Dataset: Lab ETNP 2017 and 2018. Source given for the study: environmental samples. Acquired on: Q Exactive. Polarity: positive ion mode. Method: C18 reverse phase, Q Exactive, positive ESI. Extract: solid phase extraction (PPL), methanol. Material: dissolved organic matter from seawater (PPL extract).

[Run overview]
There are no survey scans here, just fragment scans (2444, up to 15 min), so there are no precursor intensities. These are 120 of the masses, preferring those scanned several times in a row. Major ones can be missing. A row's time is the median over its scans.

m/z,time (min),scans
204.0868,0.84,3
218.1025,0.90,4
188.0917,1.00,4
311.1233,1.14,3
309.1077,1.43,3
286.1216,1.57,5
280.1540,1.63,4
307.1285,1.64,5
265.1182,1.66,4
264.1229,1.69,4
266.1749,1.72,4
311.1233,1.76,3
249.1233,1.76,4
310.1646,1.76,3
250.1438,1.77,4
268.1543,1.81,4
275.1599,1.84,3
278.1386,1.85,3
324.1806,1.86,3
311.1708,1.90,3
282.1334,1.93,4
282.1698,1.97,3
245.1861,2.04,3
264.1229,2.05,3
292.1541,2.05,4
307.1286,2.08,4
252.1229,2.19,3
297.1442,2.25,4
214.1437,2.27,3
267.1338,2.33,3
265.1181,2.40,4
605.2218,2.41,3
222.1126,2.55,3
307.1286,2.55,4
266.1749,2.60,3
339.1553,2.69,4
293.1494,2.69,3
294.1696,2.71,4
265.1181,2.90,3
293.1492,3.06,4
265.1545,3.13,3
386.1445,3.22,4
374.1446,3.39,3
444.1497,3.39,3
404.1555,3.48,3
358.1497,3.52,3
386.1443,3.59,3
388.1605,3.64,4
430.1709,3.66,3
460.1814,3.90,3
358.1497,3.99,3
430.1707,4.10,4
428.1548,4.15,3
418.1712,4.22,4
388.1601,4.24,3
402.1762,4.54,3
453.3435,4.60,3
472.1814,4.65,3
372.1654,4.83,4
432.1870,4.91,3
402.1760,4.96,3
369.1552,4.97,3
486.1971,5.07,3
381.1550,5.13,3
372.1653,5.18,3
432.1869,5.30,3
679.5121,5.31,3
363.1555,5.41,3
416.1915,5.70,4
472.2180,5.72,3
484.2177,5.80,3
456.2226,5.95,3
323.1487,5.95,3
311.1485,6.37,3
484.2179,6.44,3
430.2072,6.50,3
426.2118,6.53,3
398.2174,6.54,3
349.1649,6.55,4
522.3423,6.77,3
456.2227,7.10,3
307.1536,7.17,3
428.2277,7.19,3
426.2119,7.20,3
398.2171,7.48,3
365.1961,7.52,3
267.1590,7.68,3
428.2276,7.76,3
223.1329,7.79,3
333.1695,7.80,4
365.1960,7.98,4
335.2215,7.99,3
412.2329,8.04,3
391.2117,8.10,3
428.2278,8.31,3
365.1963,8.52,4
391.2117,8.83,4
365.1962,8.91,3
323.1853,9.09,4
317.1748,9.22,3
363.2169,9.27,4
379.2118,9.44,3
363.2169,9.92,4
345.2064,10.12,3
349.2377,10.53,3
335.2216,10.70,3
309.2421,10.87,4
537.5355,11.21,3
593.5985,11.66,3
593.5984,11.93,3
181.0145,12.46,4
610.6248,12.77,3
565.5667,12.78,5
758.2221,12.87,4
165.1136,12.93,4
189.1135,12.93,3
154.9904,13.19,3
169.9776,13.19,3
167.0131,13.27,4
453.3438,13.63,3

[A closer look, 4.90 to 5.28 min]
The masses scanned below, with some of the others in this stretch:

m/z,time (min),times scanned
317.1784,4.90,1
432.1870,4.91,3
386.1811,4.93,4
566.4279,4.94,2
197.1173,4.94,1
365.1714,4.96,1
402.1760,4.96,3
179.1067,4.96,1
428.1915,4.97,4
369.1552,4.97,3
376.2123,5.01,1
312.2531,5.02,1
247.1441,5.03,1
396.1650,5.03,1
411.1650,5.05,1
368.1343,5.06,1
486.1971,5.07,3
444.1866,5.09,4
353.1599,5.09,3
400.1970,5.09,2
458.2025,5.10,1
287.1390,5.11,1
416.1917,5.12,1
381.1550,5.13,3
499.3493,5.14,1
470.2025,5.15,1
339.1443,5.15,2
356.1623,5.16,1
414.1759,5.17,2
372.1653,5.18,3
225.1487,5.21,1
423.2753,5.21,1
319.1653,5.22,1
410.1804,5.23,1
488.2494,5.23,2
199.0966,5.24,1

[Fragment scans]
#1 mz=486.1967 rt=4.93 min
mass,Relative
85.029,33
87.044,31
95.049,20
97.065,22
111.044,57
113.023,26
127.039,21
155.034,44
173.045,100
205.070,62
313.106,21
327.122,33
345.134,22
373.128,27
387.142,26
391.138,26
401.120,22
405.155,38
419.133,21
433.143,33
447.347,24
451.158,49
C22H32NO11+; most likely C22H28O11 as [M+NH4]+. No structure assigned. Confidence 0.97.
Assigned peaks: 85.029 C4H5O2+; 87.044 C4H7O2+; 95.049 C6H7O+; 97.065 C6H9O+; 111.044 C6H7O2+; 113.023 C5H5O3+; 127.039 C6H7O3+; 155.034 C7H7O4+; 173.045 C7H9O5+; 205.070 C8H13O6+; 327.122 C19H19O5+; 345.134 C19H21O6+; 373.128 C20H21O7+; 391.138 C20H23O8+; 405.155 C21H25O8+; 419.133 C21H23O9+

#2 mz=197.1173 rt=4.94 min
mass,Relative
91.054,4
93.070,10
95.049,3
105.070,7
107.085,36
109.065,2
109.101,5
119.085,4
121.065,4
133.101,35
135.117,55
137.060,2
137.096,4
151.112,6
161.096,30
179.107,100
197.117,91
C11H16O3, seen as [M+H]+. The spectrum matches Loliolide, CC1(C)CC(O)CC2(C)OC(=O)C=C12 (MSI level 2). Isomers are not excluded. Compound class: Benzofurans.
Assigned peaks: 91.054 C7H7+; 93.070 C7H9+; 95.049 C6H7O+; 105.070 C8H9+; 107.085 C8H11+; 109.065 C7H9O+; 109.101 C8H13+; 119.085 C9H11+; 121.065 C8H9O+; 135.117 C10H15+; 137.060 C8H9O2+; 137.096 C9H13O+; 151.112 C10H15O+; 161.096 C11H13O+; 179.107 C11H15O2+; 197.117 precursor

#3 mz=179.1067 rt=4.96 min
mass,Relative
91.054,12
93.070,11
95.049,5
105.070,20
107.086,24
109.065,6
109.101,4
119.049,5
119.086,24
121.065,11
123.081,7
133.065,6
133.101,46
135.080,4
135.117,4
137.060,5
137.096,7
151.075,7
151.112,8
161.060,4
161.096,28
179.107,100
Elutes with scan 2, and the two masses fit one molecule, C11H16O3, as [M+H]+ there and [M+H-H2O]+ here. So this ion is probably C11H15O2+.
Assigned peaks: 91.054 C7H7+; 93.070 C7H9+; 95.049 C6H7O+; 105.070 C8H9+; 107.086 C8H11+; 109.065 C7H9O+; 109.101 C8H13+; 119.049 C8H7O+; 119.086 C9H11+; 121.065 C8H9O+; 123.081 C8H11O+; 133.065 C9H9O+; 135.117 C10H15+; 137.060 C8H9O2+; 137.096 C9H13O+; 151.075 C9H11O2+; 151.112 C10H15O+; 161.096 C11H13O+; 179.107 precursor

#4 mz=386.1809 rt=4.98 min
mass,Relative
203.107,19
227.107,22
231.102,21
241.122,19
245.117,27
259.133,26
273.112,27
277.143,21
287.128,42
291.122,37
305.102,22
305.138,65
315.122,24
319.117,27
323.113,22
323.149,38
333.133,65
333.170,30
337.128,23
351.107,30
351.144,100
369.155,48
C18H28NO8+; most likely C18H24O8 as [M+NH4]+. No structure assigned. Confidence 0.98.
Assigned peaks: 203.107 C13H15O2+; 227.107 C15H15O2+; 241.122 C16H17O2+; 245.117 C15H17O3+; 259.133 C16H19O3+; 273.112 C16H17O4+; 277.143 C16H21O4+; 287.128 C17H19O4+; 291.122 C16H19O5+; 305.102 C16H17O6+; 305.138 C17H21O5+; 315.122 C18H19O5+; 319.117 C17H19O6+; 323.113 C16H19O7+; 323.149 C17H23O6+; 333.133 C18H21O6+; 337.128 C17H21O7+; 351.144 C18H23O7+; 369.155 C18H25O8+

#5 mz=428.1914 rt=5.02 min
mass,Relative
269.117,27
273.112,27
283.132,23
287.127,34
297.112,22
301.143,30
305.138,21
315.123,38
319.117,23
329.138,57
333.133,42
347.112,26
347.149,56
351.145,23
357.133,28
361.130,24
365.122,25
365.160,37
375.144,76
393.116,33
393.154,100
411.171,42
C20H30NO9+; most likely C20H26O9 as [M+NH4]+. No structure assigned. Confidence 0.96.
Assigned peaks: 269.117 C17H17O3+; 283.132 C18H19O3+; 287.127 C17H19O4+; 297.112 C18H17O4+; 301.143 C18H21O4+; 305.138 C17H21O5+; 315.123 C18H19O5+; 319.117 C17H19O6+; 329.138 C19H21O5+; 333.133 C18H21O6+; 347.112 C18H19O7+; 347.149 C19H23O6+; 351.145 C18H23O7+; 357.133 C20H21O6+; 361.130 C19H21O7+; 365.122 C18H21O8+; 365.160 C19H25O7+; 375.144 C20H23O7+; 393.154 C20H25O8+

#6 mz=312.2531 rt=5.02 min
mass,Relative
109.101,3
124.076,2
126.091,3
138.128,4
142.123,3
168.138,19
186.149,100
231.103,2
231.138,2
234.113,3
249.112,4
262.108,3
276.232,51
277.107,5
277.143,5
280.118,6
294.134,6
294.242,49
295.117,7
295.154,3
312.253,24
C18H34NO3+; most likely C18H33NO3 as [M+H]+. No structure assigned. Confidence 0.85.
Assigned peaks: 168.138 C10H18NO+; 186.149 C10H20NO2+; 276.232 C18H30NO+; 294.242 C18H32NO2+; 312.253 precursor

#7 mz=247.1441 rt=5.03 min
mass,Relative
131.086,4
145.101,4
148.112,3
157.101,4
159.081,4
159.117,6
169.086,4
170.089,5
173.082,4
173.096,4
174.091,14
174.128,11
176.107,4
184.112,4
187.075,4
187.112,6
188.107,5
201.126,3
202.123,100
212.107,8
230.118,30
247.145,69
Ion formula C14H19N2O2+; adduct and structure open. Confidence 1.00.
Assigned peaks: 159.117 C12H15+; 174.091 C11H12NO+; 174.128 C12H16N+; 176.107 C11H14NO+; 187.112 C13H15O+; 188.107 C12H14NO+; 202.123 C13H16NO+; 212.107 C14H14NO+; 230.118 C14H16NO2+; 247.145 precursor

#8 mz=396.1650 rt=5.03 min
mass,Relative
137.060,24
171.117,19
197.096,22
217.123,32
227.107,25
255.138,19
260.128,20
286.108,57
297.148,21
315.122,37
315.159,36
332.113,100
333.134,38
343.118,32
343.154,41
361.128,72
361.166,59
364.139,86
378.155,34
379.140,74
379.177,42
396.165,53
Ion formula probably C19H26NO8+. Confidence 0.80.
Assigned peaks: 137.060 C8H9O2+; 171.117 C13H15+; 197.096 C14H13O+; 217.123 C14H17O2+; 227.107 C15H15O2+; 255.138 C17H19O2+; 260.128 C15H18NO3+; 286.108 C16H16NO4+; 315.122 C18H19O5+; 332.113 C17H18NO6+; 333.134 C18H21O6+; 343.118 C19H19O6+; 361.128 C19H21O7+; 364.139 C18H22NO7+; 378.155 C19H24NO7+; 379.140 C19H23O8+; 396.165 precursor

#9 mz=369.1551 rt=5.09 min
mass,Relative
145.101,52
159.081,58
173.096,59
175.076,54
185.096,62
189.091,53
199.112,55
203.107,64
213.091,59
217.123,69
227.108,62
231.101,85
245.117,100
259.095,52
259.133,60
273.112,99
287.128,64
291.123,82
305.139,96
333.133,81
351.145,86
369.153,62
Ion formula C18H25O8+; adduct and structure open. Confidence 0.98.
Assigned peaks: 159.081 C11H11O+; 173.096 C12H13O+; 175.076 C11H11O2+; 185.096 C13H13O+; 189.091 C12H13O2+; 199.112 C14H15O+; 203.107 C13H15O2+; 217.123 C14H17O2+; 227.108 C15H15O2+; 231.101 C14H15O3+; 245.117 C15H17O3+; 259.133 C16H19O3+; 273.112 C16H17O4+; 287.128 C17H19O4+; 291.123 C16H19O5+; 305.139 C17H21O5+; 333.133 C18H21O6+; 351.145 C18H23O7+; 369.153 precursor

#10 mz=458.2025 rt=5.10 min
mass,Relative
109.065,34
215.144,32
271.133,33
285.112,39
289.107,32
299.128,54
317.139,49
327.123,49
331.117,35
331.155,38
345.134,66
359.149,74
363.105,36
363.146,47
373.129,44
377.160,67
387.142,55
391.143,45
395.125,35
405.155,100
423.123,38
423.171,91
Ion formula C21H32NO10+; adduct and structure open. Confidence 0.99.
Assigned peaks: 109.065 C7H9O+; 215.144 C15H19O+; 299.128 C18H19O4+; 317.139 C18H21O5+; 327.123 C19H19O5+; 331.117 C18H19O6+; 331.155 C19H23O5+; 345.134 C19H21O6+; 359.149 C20H23O6+; 373.129 C20H21O7+; 377.160 C20H25O7+; 387.142 C21H23O7+; 405.155 C21H25O8+

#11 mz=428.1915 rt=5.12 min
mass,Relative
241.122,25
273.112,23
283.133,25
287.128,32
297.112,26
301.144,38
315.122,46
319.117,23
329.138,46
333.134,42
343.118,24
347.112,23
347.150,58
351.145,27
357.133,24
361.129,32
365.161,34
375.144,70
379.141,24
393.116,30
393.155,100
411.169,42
C20H30NO9+; most likely C20H26O9 as [M+NH4]+. No structure assigned. Confidence 0.96.
Assigned peaks: 283.133 C18H19O3+; 287.128 C17H19O4+; 297.112 C18H17O4+; 301.144 C18H21O4+; 315.122 C18H19O5+; 319.117 C17H19O6+; 329.138 C19H21O5+; 333.134 C18H21O6+; 343.118 C19H19O6+; 347.112 C18H19O7+; 347.150 C19H23O6+; 351.145 C18H23O7+; 357.133 C20H21O6+; 361.129 C19H21O7+; 365.161 C19H25O7+; 375.144 C20H23O7+; 393.155 C20H25O8+

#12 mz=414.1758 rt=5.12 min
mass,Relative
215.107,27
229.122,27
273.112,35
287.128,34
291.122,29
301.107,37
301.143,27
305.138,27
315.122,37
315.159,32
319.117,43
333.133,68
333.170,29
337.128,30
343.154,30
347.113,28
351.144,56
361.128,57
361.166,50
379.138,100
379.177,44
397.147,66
C19H28NO9+; most likely C19H24O9 as [M+NH4]+. No structure assigned. Confidence 0.97.
Assigned peaks: 215.107 C14H15O2+; 229.122 C15H17O2+; 273.112 C16H17O4+; 287.128 C17H19O4+; 291.122 C16H19O5+; 301.107 C17H17O5+; 301.143 C18H21O4+; 305.138 C17H21O5+; 315.122 C18H19O5+; 319.117 C17H19O6+; 333.133 C18H21O6+; 337.128 C17H21O7+; 347.113 C18H19O7+; 351.144 C18H23O7+; 361.128 C19H21O7+; 379.138 C19H23O8+

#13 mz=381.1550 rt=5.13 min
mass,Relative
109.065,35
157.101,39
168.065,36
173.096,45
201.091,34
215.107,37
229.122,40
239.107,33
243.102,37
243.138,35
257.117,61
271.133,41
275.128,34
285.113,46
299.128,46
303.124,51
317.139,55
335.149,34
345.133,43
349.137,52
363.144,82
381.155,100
Ion formula C19H25O8+; adduct and structure open. Confidence 1.00.
Assigned peaks: 109.065 C7H9O+; 173.096 C12H13O+; 201.091 C13H13O2+; 215.107 C14H15O2+; 229.122 C15H17O2+; 239.107 C16H15O2+; 243.102 C15H15O3+; 243.138 C16H19O2+; 257.117 C16H17O3+; 271.133 C17H19O3+; 275.128 C16H19O4+; 285.113 C17H17O4+; 299.128 C18H19O4+; 303.124 C17H19O5+; 317.139 C18H21O5+; 335.149 C18H23O6+; 345.133 C19H21O6+; 363.144 C19H23O7+; 381.155 precursor

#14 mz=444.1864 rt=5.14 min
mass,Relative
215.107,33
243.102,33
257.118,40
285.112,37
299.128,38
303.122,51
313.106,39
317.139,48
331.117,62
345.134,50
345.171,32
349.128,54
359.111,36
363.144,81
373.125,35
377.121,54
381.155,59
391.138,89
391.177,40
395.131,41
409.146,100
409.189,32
C20H30NO10+; most likely C20H26O10 as [M+NH4]+. No structure assigned. Confidence 0.98.
Assigned peaks: 215.107 C14H15O2+; 243.102 C15H15O3+; 285.112 C17H17O4+; 299.128 C18H19O4+; 303.122 C17H19O5+; 313.106 C18H17O5+; 317.139 C18H21O5+; 331.117 C18H19O6+; 345.134 C19H21O6+; 349.128 C18H21O7+; 359.111 C19H19O7+; 363.144 C19H23O7+; 381.155 C19H25O8+; 391.138 C20H23O8+

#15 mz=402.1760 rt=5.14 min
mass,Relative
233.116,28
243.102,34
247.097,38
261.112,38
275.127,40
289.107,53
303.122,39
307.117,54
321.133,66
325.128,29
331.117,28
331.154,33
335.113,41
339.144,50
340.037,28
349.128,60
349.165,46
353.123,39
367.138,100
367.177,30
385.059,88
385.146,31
C18H28NO9+; most likely C18H24O9 as [M+NH4]+. No structure assigned. Confidence 0.97.
Assigned peaks: 233.116 C14H17O3+; 243.102 C15H15O3+; 261.112 C15H17O4+; 275.127 C16H19O4+; 289.107 C16H17O5+; 303.122 C17H19O5+; 307.117 C16H19O6+; 321.133 C17H21O6+; 325.128 C16H21O7+; 331.117 C18H19O6+; 335.113 C17H19O7+; 339.144 C17H23O7+; 349.128 C18H21O7+; 353.123 C17H21O8+; 367.138 C18H23O8+

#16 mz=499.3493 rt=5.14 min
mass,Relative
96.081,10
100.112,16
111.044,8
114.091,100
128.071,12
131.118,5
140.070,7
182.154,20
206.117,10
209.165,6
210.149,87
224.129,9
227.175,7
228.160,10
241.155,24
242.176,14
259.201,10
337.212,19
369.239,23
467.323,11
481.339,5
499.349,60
C25H47N4O6+; most likely C25H46N4O6 as [M+H]+. No structure assigned. Confidence 0.99. Class: Fatty Acyls.
Assigned peaks: 96.081 C6H10N+; 100.112 C6H14N+; 111.044 C6H7O2+; 114.091 C6H12NO+; 128.071 C6H10NO2+; 131.118 C6H15N2O+; 140.070 C7H10NO2+; 182.154 C11H20NO+; 206.117 C12H16NO2+; 209.165 C12H21N2O+; 210.149 C12H20NO2+; 224.129 C12H18NO3+; 227.175 C12H23N2O2+; 228.160 C12H22NO3+; 241.155 C12H21N2O3+; 242.176 C13H24NO3+; 259.201 C13H27N2O3+; 337.212 C18H29N2O4+; 369.239 C19H33N2O5+; 467.323 C24H43N4O5+; 481.339 C25H45N4O5+; 499.349 precursor

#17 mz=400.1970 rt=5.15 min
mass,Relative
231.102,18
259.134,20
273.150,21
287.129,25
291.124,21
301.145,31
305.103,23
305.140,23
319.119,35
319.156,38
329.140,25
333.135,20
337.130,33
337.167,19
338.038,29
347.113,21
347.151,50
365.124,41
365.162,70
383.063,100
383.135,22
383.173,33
Ion formula probably C19H30NO8+. This scan alone may not settle the call.

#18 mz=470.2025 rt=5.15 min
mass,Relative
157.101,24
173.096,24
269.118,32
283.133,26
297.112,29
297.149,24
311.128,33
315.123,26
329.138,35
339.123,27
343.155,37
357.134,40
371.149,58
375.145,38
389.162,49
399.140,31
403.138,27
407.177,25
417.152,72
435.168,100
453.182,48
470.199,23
Ion formula C22H32NO10+; adduct and structure open. Confidence 0.99.
Assigned peaks: 173.096 C12H13O+; 297.149 C19H21O3+; 311.128 C19H19O4+; 329.138 C19H21O5+; 339.123 C20H19O5+; 343.155 C20H23O5+; 357.134 C20H21O6+; 371.149 C21H23O6+; 375.145 C20H23O7+; 403.138 C21H23O8+; 407.177 C17H29NO10+•; 470.199 precursor

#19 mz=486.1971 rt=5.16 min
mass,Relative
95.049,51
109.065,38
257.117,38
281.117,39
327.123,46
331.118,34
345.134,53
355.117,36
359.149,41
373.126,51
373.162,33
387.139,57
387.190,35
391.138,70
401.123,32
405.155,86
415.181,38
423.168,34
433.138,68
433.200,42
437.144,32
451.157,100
Ion formula C22H32NO11+; adduct and structure open. Confidence 0.99.
Assigned peaks: 95.049 C6H7O+; 109.065 C7H9O+; 257.117 C16H17O3+; 327.123 C19H19O5+; 345.134 C19H21O6+; 355.117 C20H19O6+; 359.149 C20H23O6+; 387.190 C18H29NO8+•; 391.138 C20H23O8+; 401.123 C21H21O8+; 405.155 C21H25O8+; 437.144 C21H25O10+

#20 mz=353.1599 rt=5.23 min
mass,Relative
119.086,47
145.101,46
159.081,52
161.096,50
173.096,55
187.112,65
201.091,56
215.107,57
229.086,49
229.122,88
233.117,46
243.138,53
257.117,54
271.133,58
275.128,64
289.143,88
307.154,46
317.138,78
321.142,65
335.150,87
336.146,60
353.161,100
C18H25O7+; most likely C18H24O7 as [M+H]+. No structure assigned. Confidence 0.94.
Assigned peaks: 119.086 C9H11+; 159.081 C11H11O+; 161.096 C11H13O+; 173.096 C12H13O+; 187.112 C13H15O+; 201.091 C13H13O2+; 215.107 C14H15O2+; 229.122 C15H17O2+; 233.117 C14H17O3+; 243.138 C16H19O2+; 257.117 C16H17O3+; 271.133 C17H19O3+; 275.128 C16H19O4+; 289.143 C17H21O4+; 307.154 C17H23O5+; 317.138 C18H21O5+; 335.150 C18H23O6+; 353.161 precursor

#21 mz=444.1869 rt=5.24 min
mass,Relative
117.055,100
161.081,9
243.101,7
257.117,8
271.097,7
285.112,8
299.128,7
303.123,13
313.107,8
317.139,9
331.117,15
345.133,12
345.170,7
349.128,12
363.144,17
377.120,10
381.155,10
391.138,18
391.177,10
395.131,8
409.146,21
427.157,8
C20H30NO10+; most likely C20H26O10 as [M+NH4]+. No structure assigned. Confidence 0.76.
Assigned peaks: 117.055 C5H9O3+; 161.081 C7H13O4+; 243.101 C15H15O3+; 285.112 C17H17O4+; 299.128 C18H19O4+; 303.123 C17H19O5+; 313.107 C18H17O5+; 317.139 C18H21O5+; 331.117 C18H19O6+; 345.133 C19H21O6+; 349.128 C18H21O7+; 363.144 C19H23O7+; 381.155 C19H25O8+; 391.138 C20H23O8+

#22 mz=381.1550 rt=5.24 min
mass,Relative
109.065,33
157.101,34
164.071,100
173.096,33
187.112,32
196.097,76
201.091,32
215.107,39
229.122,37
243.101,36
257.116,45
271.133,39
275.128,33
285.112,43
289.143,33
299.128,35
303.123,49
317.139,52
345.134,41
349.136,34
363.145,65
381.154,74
C19H25O8+; most likely C19H24O8 as [M+H]+. No structure assigned. Confidence 0.88.
Assigned peaks: 109.065 C7H9O+; 173.096 C12H13O+; 187.112 C13H15O+; 201.091 C13H13O2+; 215.107 C14H15O2+; 229.122 C15H17O2+; 243.101 C15H15O3+; 257.116 C16H17O3+; 271.133 C17H19O3+; 275.128 C16H19O4+; 285.112 C17H17O4+; 289.143 C17H21O4+; 299.128 C18H19O4+; 303.123 C17H19O5+; 317.139 C18H21O5+; 345.134 C19H21O6+; 363.145 C19H23O7+; 381.154 precursor

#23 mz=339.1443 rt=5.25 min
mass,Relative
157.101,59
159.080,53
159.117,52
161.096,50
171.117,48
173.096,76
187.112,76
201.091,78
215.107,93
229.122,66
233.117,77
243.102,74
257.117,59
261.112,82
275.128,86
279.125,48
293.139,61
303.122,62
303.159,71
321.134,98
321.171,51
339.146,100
C17H23O7+; most likely C17H22O7 as [M+H]+. No structure assigned. Confidence 0.94.
Assigned peaks: 159.080 C11H11O+; 159.117 C12H15+; 161.096 C11H13O+; 171.117 C13H15+; 173.096 C12H13O+; 187.112 C13H15O+; 201.091 C13H13O2+; 215.107 C14H15O2+; 229.122 C15H17O2+; 233.117 C14H17O3+; 243.102 C15H15O3+; 257.117 C16H17O3+; 261.112 C15H17O4+; 275.128 C16H19O4+; 293.139 C16H21O5+; 303.122 C17H19O5+; 321.134 C17H21O6+; 339.146 precursor

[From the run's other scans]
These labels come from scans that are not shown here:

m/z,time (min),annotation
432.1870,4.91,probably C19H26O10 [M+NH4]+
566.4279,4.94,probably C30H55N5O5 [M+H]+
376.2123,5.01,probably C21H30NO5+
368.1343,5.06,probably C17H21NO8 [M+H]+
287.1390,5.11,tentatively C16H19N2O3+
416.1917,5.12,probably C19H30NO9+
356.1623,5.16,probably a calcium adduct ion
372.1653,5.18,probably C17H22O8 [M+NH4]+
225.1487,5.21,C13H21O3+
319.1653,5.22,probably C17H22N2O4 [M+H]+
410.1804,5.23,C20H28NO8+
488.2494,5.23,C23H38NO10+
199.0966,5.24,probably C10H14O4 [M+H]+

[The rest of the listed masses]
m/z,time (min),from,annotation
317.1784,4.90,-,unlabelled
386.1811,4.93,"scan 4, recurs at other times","probably C18H24O8 [M+NH4]+ (perhaps background, or a peak's tail)"
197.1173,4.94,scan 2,"putatively Loliolide, C11H16O3 [M+H]+"
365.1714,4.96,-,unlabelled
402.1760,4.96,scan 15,probably C18H24O9 [M+NH4]+
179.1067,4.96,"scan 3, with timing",probably [M+H-H2O]+ of the molecule that gives 197.1173 (putatively Loliolide)
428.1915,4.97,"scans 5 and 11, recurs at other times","probably C20H26O9 [M+NH4]+ (perhaps background, or a peak's tail)"
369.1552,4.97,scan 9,C18H25O8+
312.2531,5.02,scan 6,probably C18H33NO3 [M+H]+
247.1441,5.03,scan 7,C14H19N2O2+
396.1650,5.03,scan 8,tentatively C19H26NO8+
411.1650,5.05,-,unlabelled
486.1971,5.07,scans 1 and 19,probably C22H28O11 [M+NH4]+
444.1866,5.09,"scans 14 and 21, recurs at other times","probably C20H26O10 [M+NH4]+ (perhaps background, or a peak's tail)"
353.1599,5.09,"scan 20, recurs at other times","probably C18H24O7 [M+H]+ (perhaps background, or a peak's tail)"
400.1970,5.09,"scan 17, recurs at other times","tentatively C19H30NO8+ (perhaps background, or a peak's tail)"
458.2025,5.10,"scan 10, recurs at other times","C21H32NO10+ (perhaps background, or a peak's tail)"
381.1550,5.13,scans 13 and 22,probably C19H24O8 [M+H]+
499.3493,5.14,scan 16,probably C25H46N4O6 [M+H]+
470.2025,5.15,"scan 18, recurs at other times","C22H32NO10+ (perhaps background, or a peak's tail)"
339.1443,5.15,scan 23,probably C17H22O7 [M+H]+
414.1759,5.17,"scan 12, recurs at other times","probably C19H24O9 [M+NH4]+ (perhaps background, or a peak's tail)"
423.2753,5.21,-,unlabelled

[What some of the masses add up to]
- At 4.94 min, 2 masses probably come from one molecule, putatively Loliolide (C11H16O3): 197.1173 [M+H]+ and 179.1067 [M+H-H2O]+.